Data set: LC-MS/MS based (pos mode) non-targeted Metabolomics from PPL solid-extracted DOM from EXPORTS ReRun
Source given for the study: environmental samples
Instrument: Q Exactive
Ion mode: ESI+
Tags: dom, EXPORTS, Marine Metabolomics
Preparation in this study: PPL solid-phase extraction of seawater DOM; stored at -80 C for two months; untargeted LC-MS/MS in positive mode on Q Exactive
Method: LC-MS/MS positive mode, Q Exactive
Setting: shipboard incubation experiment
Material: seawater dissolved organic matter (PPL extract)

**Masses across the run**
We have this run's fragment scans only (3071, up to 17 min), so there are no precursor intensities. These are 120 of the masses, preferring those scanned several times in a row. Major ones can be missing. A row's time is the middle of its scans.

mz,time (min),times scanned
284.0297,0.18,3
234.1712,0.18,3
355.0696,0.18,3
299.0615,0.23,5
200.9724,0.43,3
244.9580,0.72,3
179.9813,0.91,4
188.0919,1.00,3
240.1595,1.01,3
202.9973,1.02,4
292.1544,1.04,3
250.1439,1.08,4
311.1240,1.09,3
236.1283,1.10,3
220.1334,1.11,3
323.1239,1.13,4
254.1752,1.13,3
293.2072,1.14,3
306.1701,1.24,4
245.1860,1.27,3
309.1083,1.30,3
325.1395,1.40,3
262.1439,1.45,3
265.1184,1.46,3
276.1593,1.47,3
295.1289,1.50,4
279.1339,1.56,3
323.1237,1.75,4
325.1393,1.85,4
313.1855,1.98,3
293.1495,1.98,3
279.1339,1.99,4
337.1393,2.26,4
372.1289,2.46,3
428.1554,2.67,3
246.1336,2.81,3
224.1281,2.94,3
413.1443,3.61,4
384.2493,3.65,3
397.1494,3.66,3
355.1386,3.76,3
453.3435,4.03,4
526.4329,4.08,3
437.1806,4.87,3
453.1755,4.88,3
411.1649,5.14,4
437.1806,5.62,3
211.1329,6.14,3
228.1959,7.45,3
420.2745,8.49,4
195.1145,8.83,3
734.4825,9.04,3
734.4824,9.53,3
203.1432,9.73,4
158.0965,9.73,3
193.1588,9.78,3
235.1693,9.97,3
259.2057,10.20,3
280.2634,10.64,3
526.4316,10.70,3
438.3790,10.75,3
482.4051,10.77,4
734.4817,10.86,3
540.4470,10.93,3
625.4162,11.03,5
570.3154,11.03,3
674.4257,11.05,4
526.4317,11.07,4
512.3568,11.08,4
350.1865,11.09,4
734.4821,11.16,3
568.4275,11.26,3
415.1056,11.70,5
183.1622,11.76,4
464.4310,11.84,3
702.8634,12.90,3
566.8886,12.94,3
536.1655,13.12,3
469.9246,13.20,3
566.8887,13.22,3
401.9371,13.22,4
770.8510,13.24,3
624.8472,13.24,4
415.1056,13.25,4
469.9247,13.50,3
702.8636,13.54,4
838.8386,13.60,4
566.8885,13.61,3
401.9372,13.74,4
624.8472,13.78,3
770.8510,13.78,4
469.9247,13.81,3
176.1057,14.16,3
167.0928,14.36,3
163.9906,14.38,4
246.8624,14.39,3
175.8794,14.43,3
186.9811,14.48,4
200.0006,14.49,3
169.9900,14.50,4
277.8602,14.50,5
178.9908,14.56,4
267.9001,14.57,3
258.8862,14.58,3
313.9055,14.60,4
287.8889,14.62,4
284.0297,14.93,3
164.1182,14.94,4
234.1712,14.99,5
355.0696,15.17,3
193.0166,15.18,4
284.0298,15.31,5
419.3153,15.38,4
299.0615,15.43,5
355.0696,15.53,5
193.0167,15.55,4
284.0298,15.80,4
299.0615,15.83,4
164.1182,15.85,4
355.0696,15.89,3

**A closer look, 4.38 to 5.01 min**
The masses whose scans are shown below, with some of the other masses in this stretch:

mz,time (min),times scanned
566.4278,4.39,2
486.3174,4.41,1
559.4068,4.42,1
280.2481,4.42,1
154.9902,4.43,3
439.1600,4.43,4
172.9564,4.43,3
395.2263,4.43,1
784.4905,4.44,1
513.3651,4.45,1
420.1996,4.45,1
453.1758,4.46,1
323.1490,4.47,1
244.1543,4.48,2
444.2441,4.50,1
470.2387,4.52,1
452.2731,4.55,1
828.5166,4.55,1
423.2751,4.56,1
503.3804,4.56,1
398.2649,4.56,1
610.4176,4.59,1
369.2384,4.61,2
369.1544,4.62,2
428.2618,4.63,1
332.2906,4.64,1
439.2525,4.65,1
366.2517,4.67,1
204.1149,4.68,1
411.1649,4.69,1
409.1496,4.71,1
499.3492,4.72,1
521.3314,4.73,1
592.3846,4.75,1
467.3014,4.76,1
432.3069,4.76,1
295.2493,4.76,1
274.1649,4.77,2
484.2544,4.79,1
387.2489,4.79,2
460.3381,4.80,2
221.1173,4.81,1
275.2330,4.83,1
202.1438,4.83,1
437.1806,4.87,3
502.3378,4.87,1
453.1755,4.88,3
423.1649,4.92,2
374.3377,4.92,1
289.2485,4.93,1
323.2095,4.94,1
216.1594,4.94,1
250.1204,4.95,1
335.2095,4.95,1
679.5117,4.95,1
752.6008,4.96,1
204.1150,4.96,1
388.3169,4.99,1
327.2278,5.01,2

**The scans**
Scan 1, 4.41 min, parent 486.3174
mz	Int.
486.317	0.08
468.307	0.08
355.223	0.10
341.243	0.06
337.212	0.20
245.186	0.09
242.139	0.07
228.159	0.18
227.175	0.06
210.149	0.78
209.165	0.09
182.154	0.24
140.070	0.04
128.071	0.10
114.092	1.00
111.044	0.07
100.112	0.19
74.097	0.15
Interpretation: Tentatively O=C(O)CCCCCNC(=O)CCCCCNC(=O)CCCCCNC(=O)CCCCC(=O)O or a related isomer (C24H43N3O7, [M+H]+). (p = 0.51). Class: Carboxylic acids and derivatives.
Chance of each structure for C24H43N3O7 [M+H]+:
- O=C(O)CCCCCNC(=O)CCCCCNC(=O)CCCCCNC(=O)CCCCC(=O)O: 0.18
- not listed: 0.82
Peak formulas, by exact mass:
- 74.097 = C4H12N+
- 100.112 = C6H14N+
- 111.044 = C6H7O2+
- 114.092 = C6H12NO+
- 128.071 = C6H10NO2+
- 140.070 = C7H10NO2+
- 182.154 = C11H20NO+
- 209.165 = C12H21N2O+
- 210.149 = C12H20NO2+
- 227.175 = C12H23N2O2+
- 228.159 = C12H22NO3+
- 242.139 = C12H20NO4+
- 337.212 = C18H29N2O4+ (loss of C6H15NO3)
- 341.243 = C18H33N2O4+ (loss of C6H11NO3)
- 355.223 = C18H31N2O5+ (loss of C6H13NO2)
- 468.307 = C24H42N3O6+ (loss of H2O)
- 486.317 = C24H44N3O7+ (precursor)

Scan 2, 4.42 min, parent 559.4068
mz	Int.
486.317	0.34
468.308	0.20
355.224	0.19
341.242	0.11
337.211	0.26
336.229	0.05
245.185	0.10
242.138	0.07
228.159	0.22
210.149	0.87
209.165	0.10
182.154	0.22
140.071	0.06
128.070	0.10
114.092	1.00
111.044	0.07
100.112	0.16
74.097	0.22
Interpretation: Ion C28H55N4O7+, likely [M+NH4]+ of C28H51N3O7; structure open. (p = 0.77).
Peak formulas, by exact mass:
- 74.097 = C4H12N+
- 100.112 = C6H14N+
- 111.044 = C6H7O2+
- 114.092 = C6H12NO+
- 128.070 = C6H10NO2+
- 140.071 = C7H10NO2+
- 182.154 = C11H20NO+
- 209.165 = C12H21N2O+
- 210.149 = C12H20NO2+
- 228.159 = C12H22NO3+
- 355.224 = C18H31N2O5+
- 486.317 = C24H44N3O7+ (loss of C4H11N)

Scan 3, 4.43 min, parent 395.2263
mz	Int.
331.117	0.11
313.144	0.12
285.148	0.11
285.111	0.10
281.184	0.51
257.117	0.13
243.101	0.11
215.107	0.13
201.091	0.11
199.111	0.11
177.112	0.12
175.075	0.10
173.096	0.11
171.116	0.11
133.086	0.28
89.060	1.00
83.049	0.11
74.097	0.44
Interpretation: By mass alone: 133.086 C6H13O3+, 89.060 C4H9O2+, 83.049 C5H7O+, 74.097 C4H12N+. Commonly read as 133.086 (polyethylene glycol unit), 89.060 (polyethylene glycol unit), though other structures fit.

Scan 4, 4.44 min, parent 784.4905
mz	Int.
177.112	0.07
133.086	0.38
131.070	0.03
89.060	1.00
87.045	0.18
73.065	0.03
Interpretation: [M+NH4]+ of C34H70O18, probably HO-PEG17-OH, OCCOCCOCCOCCOCCOCCOCCOCCOCCOCCOCCOCCOCCOCCOCCOCCOCCO. (p = 0.87). Class: Organooxygen compounds.
Chance of each structure for C34H70O18 [M+NH4]+:
- HO-PEG17-OH, OCCOCCOCCOCCOCCOCCOCCOCCOCCOCCOCCOCCOCCOCCOCCOCCOCCO: 0.87
- not listed: 0.13
Peak formulas, by exact mass:
- 87.045 = C4H7O2+
- 89.060 = C4H9O2+ from *CCOCCO
- 133.086 = C6H13O3+ from *CCOCCOCCO
- 177.112 = C8H17O4+ from *CCOCCOCCOCCO

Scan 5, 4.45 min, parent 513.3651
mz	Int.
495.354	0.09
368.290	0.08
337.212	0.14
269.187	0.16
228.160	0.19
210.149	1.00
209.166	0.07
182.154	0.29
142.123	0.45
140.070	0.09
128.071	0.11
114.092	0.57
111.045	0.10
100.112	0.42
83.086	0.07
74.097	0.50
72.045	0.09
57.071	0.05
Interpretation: Ion formula probably C26H49N4O6+. (p = 0.56).
Peak formulas, by exact mass:
- 57.071 = C4H9+
- 72.045 = C3H6NO+
- 74.097 = C4H12N+
- 83.086 = C6H11+
- 100.112 = C6H14N+
- 111.045 = C6H7O2+
- 114.092 = C6H12NO+
- 128.071 = C6H10NO2+
- 140.070 = C7H10NO2+
- 142.123 = C8H16NO+
- 182.154 = C11H20NO+
- 209.166 = C12H21N2O+
- 210.149 = C12H20NO2+
- 228.160 = C12H22NO3+
- 269.187 = C14H25N2O3+
- 337.212 = C18H29N2O4+ (loss of C8H20N2O2)
- 495.354 = C26H47N4O5+ (loss of H2O)

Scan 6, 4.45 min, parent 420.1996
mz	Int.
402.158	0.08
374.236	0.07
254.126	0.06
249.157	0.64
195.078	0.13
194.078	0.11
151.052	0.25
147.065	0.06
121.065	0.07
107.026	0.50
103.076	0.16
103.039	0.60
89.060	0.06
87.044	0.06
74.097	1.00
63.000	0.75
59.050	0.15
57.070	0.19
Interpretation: By mass alone: 121.065 C8H9O+, 103.076 C5H11O2+, 103.039 C4H7O3+, 89.060 C4H9O2+, 87.044 C4H7O2+, 74.097 C4H12N+, 59.050 C3H7O+, 57.070 C4H9+.

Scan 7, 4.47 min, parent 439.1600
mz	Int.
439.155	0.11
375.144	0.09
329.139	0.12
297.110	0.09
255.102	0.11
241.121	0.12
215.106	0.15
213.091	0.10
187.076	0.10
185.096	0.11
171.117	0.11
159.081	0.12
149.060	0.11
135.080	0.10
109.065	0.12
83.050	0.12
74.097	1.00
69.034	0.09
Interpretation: Ion formula probably C21H27O10+. A better scan would help confirm this.

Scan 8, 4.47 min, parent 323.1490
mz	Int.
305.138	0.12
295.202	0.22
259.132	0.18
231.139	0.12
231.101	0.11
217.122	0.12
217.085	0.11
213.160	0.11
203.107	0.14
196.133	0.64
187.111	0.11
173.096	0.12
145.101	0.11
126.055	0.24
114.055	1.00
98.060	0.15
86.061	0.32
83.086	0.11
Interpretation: Ion formula probably C17H23O6+. Some main peaks are unassigned, so the spectrum may be mixed.

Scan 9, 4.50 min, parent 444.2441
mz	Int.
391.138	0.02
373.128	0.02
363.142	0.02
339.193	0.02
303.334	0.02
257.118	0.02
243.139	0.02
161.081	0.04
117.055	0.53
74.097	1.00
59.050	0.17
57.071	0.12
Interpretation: Candidate ion formulas, none certain: C18H38NO11+, score 0.54. Under C18H38NO11+: assigned ions: 117.055 C5H9O3+, 59.050 C3H7O+, 57.071 C4H9+.

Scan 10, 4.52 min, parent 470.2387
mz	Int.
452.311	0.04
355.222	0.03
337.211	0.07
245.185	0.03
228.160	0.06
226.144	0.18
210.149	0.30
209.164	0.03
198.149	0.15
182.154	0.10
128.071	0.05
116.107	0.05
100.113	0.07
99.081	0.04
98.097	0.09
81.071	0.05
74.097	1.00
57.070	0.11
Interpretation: Candidate ion formulas, none certain: C23H36NO9+, score 0.73. Under C23H36NO9+: fragment formulas: 228.160 C12H22NO3+, 226.144 C12H20NO3+, 210.149 C12H20NO2+, 198.149 C11H20NO2+, 182.154 C11H20NO+, 99.081 C6H11O+, 81.071 C6H9+, 57.070 C4H9+.

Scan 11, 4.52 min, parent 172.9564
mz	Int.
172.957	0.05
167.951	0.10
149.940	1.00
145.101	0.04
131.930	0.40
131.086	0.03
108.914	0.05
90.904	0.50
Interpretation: Likely inorganic or metal-containing ion. (p = 0.80)

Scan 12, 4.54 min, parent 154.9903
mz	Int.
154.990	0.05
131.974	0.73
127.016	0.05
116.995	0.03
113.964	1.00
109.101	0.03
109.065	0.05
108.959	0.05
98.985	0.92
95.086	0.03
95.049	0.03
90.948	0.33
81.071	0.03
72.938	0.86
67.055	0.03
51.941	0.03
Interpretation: Likely inorganic or metal-containing ion. (p = 0.80)

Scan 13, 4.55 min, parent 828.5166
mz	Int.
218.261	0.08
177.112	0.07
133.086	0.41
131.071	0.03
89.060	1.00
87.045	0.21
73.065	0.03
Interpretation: [M+NH4]+ of C36H74O19; best candidate, uncertain: OCCOCCOCCOCCOCCOCCOCCOCCOCCOCCOCCOCCOCCOCCOCCOCCOCCOCCO. (p = 0.70). Class: Organooxygen compounds.
Chance of each structure for C36H74O19 [M+NH4]+:
- OCCOCCOCCOCCOCCOCCOCCOCCOCCOCCOCCOCCOCCOCCOCCOCCOCCOCCO: 0.70
- not listed: 0.30
Peak formulas, by exact mass:
- 87.045 = C4H7O2+
- 89.060 = C4H9O2+
- 133.086 = C6H13O3+
- 177.112 = C8H17O4+

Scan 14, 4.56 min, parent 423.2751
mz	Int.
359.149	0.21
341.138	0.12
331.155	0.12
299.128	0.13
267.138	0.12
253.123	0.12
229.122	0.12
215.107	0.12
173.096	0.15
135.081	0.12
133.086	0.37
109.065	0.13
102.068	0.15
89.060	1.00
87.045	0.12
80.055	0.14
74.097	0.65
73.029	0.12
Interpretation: By mass alone: 135.081 C9H11O+, 133.086 C6H13O3+, 109.065 C7H9O+, 89.060 C4H9O2+, 87.045 C4H7O2+, 74.097 C4H12N+, 73.029 C3H5O2+. Commonly read as 133.086 (polyethylene glycol unit), 89.060 (polyethylene glycol unit), though other structures fit.

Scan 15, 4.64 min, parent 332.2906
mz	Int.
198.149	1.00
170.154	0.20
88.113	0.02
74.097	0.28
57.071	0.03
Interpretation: By mass alone: 170.154 C10H20NO+, 74.097 C4H12N+.

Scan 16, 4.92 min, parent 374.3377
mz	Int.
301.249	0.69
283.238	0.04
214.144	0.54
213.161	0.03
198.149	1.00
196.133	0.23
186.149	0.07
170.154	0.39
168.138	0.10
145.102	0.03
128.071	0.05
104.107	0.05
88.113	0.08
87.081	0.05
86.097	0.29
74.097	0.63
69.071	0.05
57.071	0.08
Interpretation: Candidate ion formulas, none certain: C20H44N3O3+, score 0.22. By mass alone: 168.138 C10H18NO+, 128.071 C6H10NO2+, 104.107 C5H14NO+, 88.113 C5H14N+, 87.081 C5H11O+, 86.097 C5H12N+, 74.097 C4H12N+, 69.071 C5H9+. Commonly read as 86.097 (leucine or isoleucine immonium), though other structures fit.

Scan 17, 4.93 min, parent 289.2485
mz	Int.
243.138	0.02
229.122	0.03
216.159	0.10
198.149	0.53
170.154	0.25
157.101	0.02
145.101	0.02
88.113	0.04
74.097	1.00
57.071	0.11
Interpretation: Ion formula probably C15H33N2O3+. (p = 0.64).
Peak formulas, by exact mass:
- 57.071 = C4H9+
- 74.097 = C4H12N+
- 170.154 = C10H20NO+ (loss of C5H13NO2)
- 216.159 = C11H22NO3+ (loss of C4H11N)

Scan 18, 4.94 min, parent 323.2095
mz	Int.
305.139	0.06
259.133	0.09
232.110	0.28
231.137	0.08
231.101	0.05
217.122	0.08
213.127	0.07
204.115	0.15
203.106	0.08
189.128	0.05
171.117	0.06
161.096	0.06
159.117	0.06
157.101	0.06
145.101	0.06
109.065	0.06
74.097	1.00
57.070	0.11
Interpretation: By mass alone: 171.117 C13H15+, 159.117 C12H15+, 157.101 C12H13+, 145.101 C11H13+, 109.065 C7H9O+, 74.097 C4H12N+, 57.070 C4H9+.

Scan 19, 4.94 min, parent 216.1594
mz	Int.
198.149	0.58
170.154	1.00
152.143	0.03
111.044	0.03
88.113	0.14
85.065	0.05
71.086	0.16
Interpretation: Ion C11H22NO3+, likely [M+H]+ of C11H21NO3; structure open. (p = 0.99). Class: Fatty Acyls.
Chance of each structure for C11H21NO3 [M+H]+:
- 6-oxo-6-(pentylamino)hexanoic acid, CCCCCNC(=O)CCCCC(=O)O: 0.39
- 6-(3-methylbutylamino)-6-oxohexanoic acid, CC(C)CCNC(=O)CCCCC(=O)O: 0.19
- 6-(2-methylbutylamino)-6-oxohexanoic acid, CCC(C)CNC(=O)CCCCC(=O)O: 0.09
- not listed: 0.33
Peak formulas, by exact mass:
- 71.086 = C5H11+ (loss of C6H11NO3)
- 85.065 = C5H9O+ (loss of C6H13NO2)
- 88.113 = C5H14N+ (loss of C6H8O3)
- 170.154 = C10H20NO+ (loss of CH2O2)
- 198.149 = C11H20NO2+ (loss of H2O)

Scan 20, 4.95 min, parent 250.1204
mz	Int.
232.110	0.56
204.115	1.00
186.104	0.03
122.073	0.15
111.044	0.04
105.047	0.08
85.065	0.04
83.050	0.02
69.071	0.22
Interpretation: Ion C11H21ClNO3+, likely [M+H]+ of C11H20ClNO3; structure open. (p = 0.97). Class: Fatty Acyls.
Chance of each structure for C11H20ClNO3 [M+H]+:
- O=C(O)CCCCC(=O)NCCCCCCl (in silico): 0.21
- not listed: 0.79
Peak formulas, by exact mass:
- 69.071 = C5H9+ (loss of C6H12ClNO3)
- 105.047 = C5H10Cl+ (loss of C6H11NO3)
- 122.073 = C5H13ClN+ (loss of C6H8O3)
- 204.115 = C10H19ClNO+ (loss of CH2O2)
- 232.110 = C11H19ClNO2+ (loss of H2O)

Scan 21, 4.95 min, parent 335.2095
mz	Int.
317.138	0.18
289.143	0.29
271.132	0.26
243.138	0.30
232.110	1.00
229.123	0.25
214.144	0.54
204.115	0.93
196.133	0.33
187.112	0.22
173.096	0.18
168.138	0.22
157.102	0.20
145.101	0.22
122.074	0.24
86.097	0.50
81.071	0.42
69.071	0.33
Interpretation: Likely calcium adduct ion: CaC13H33N3O4+. (p = 0.56)

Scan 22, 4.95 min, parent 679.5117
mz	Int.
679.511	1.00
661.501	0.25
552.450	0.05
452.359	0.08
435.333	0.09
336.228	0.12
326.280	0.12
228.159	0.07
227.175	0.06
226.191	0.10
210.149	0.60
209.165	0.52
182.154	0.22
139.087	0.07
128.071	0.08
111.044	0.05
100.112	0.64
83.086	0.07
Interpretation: Tentatively O=C1CCCCC(=O)NCCCCCCNC(=O)CCCCC(=O)NCCCCCCNC(=O)CCCCC(=O)NCCCCCCN1 or a related isomer (C36H66N6O6, [M+H]+). (p = 0.51). Class: Lactams.
Chance of each structure for C36H66N6O6 [M+H]+:
- O=C1CCCCC(=O)NCCCCCCNC(=O)CCCCC(=O)NCCCCCCNC(=O)CCCCC(=O)NCCCCCCN1: 0.35
- not listed: 0.65
Peak formulas, by exact mass:
- 83.086 = C6H11+
- 100.112 = C6H14N+
- 111.044 = C6H7O2+
- 128.071 = C6H10NO2+
- 139.087 = C7H11N2O+
- 182.154 = C11H20NO+
- 209.165 = C12H21N2O+
- 210.149 = C12H20NO2+
- 226.191 = C12H24N3O+
- 227.175 = C12H23N2O2+
- 228.159 = C12H22NO3+
- 336.228 = C16H28N6O2+•
- 452.359 = C24H46N5O3+
- 552.450 = C30H58N5O4+ (loss of C6H9NO2)
- 661.501 = C36H65N6O5+ (loss of H2O)
- 679.511 = C36H67N6O6+ (precursor)

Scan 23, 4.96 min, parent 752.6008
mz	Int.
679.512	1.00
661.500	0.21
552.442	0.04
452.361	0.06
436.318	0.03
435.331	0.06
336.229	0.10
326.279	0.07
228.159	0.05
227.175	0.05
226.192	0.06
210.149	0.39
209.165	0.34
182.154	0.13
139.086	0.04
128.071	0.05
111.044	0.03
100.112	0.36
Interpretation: By mass alone: 128.071 C6H10NO2+, 100.112 C6H14N+.

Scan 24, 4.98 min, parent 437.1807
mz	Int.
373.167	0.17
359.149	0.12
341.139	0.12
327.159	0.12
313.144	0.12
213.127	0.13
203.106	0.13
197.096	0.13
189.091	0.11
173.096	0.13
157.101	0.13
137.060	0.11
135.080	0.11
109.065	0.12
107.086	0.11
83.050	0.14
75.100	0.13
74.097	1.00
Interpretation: Ion formula probably C22H29O9+. (p = 0.73).
Chance of each structure for C22H28O9 [M+H]+:
- holocanthone, CC(=O)OC1C(=O)OC2CC3C(C)=CC(=O)C(O)C3(C)C3C4(O)OCC23C1C(C)C4O: 0.38
- not listed: 0.62
Peak formulas, by exact mass:
- 83.050 = C5H7O+
- 107.086 = C8H11+
- 109.065 = C7H9O+
- 135.080 = C9H11O+
- 137.060 = C8H9O2+
- 157.101 = C12H13+
- 173.096 = C12H13O+
- 189.091 = C12H13O2+
- 197.096 = C14H13O+
- 313.144 = C19H21O4+ (loss of C3H8O5)
- 341.139 = C20H21O5+
- 359.149 = C20H23O6+ (loss of C2H6O3)
- 373.167 = C21H25O6+ (loss of CH2O2 + H2O)

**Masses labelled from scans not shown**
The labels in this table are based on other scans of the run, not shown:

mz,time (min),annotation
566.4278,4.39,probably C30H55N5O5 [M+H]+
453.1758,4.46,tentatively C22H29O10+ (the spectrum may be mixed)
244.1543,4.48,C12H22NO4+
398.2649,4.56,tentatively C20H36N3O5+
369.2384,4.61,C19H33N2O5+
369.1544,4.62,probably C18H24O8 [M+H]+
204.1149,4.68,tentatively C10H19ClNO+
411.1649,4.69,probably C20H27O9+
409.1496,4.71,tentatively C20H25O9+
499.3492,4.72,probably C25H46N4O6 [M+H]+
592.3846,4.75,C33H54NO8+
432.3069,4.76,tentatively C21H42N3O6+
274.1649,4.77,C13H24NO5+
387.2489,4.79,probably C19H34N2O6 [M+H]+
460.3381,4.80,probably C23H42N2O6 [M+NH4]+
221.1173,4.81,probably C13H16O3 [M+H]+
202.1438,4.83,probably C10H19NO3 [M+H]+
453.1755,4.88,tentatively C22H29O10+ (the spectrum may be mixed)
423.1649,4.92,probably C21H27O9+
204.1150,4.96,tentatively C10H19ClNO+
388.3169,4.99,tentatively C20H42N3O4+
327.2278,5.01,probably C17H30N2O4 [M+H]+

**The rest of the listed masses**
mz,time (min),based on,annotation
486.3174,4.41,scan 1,"tentatively O=C(O)CCCCCNC(=O)CCCCCNC(=O)CCCCCNC(=O)CCCCC(=O)O or an isomer, C24H43N3O7 [M+H]+, usually a lab contaminant"
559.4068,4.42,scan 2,probably C28H51N3O7 [M+NH4]+
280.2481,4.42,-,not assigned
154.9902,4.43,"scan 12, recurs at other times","probably an inorganic or metal-containing ion (perhaps background, or a peak's tail)"
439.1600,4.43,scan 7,tentatively C21H27O10+
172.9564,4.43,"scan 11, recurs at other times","probably an inorganic or metal-containing ion (perhaps background, or a peak's tail)"
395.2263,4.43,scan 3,not assigned
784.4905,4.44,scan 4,"likely HO-PEG17-OH, C34H70O18 [M+NH4]+, usually a lab contaminant"
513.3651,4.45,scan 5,tentatively C26H49N4O6+
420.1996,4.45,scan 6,not assigned
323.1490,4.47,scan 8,tentatively C17H23O6+ (the spectrum may be mixed)
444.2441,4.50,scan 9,not assigned
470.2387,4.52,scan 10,not assigned
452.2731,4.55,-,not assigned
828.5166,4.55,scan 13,"tentatively OCCOCCOCCOCCOCCOCCOCCOCCOCCOCCOCCOCCOCCOCCOCCOCCOCCOCCO, C36H74O19 [M+NH4]+, usually a lab contaminant"
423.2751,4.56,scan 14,not assigned
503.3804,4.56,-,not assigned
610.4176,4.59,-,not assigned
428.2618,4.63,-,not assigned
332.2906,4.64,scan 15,not assigned
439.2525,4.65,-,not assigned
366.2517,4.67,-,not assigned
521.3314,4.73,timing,probably [M+Na]+ of the molecule that gives 499.3492 (C25H46N4O6)
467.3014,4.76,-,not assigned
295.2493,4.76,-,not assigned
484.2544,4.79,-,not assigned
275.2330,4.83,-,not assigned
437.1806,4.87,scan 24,tentatively C22H29O9+
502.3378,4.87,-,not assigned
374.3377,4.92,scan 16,not assigned
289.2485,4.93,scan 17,tentatively C15H33N2O3+
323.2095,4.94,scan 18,not assigned
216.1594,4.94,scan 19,probably C11H21NO3 [M+H]+
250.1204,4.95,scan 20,probably C11H20ClNO3 [M+H]+
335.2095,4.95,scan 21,probably a calcium adduct ion
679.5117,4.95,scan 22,"tentatively O=C1CCCCC(=O)NCCCCCCNC(=O)CCCCC(=O)NCCCCCCNC(=O)CCCCC(=O)NCCCCCCN1 or an isomer, C36H66N6O6 [M+H]+, usually a lab contaminant"
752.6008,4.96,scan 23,not assigned

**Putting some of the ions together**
- At 4.72 min, 2 masses probably come from one molecule, C25H46N4O6: 499.3492 [M+H]+ and 521.3314 [M+Na]+.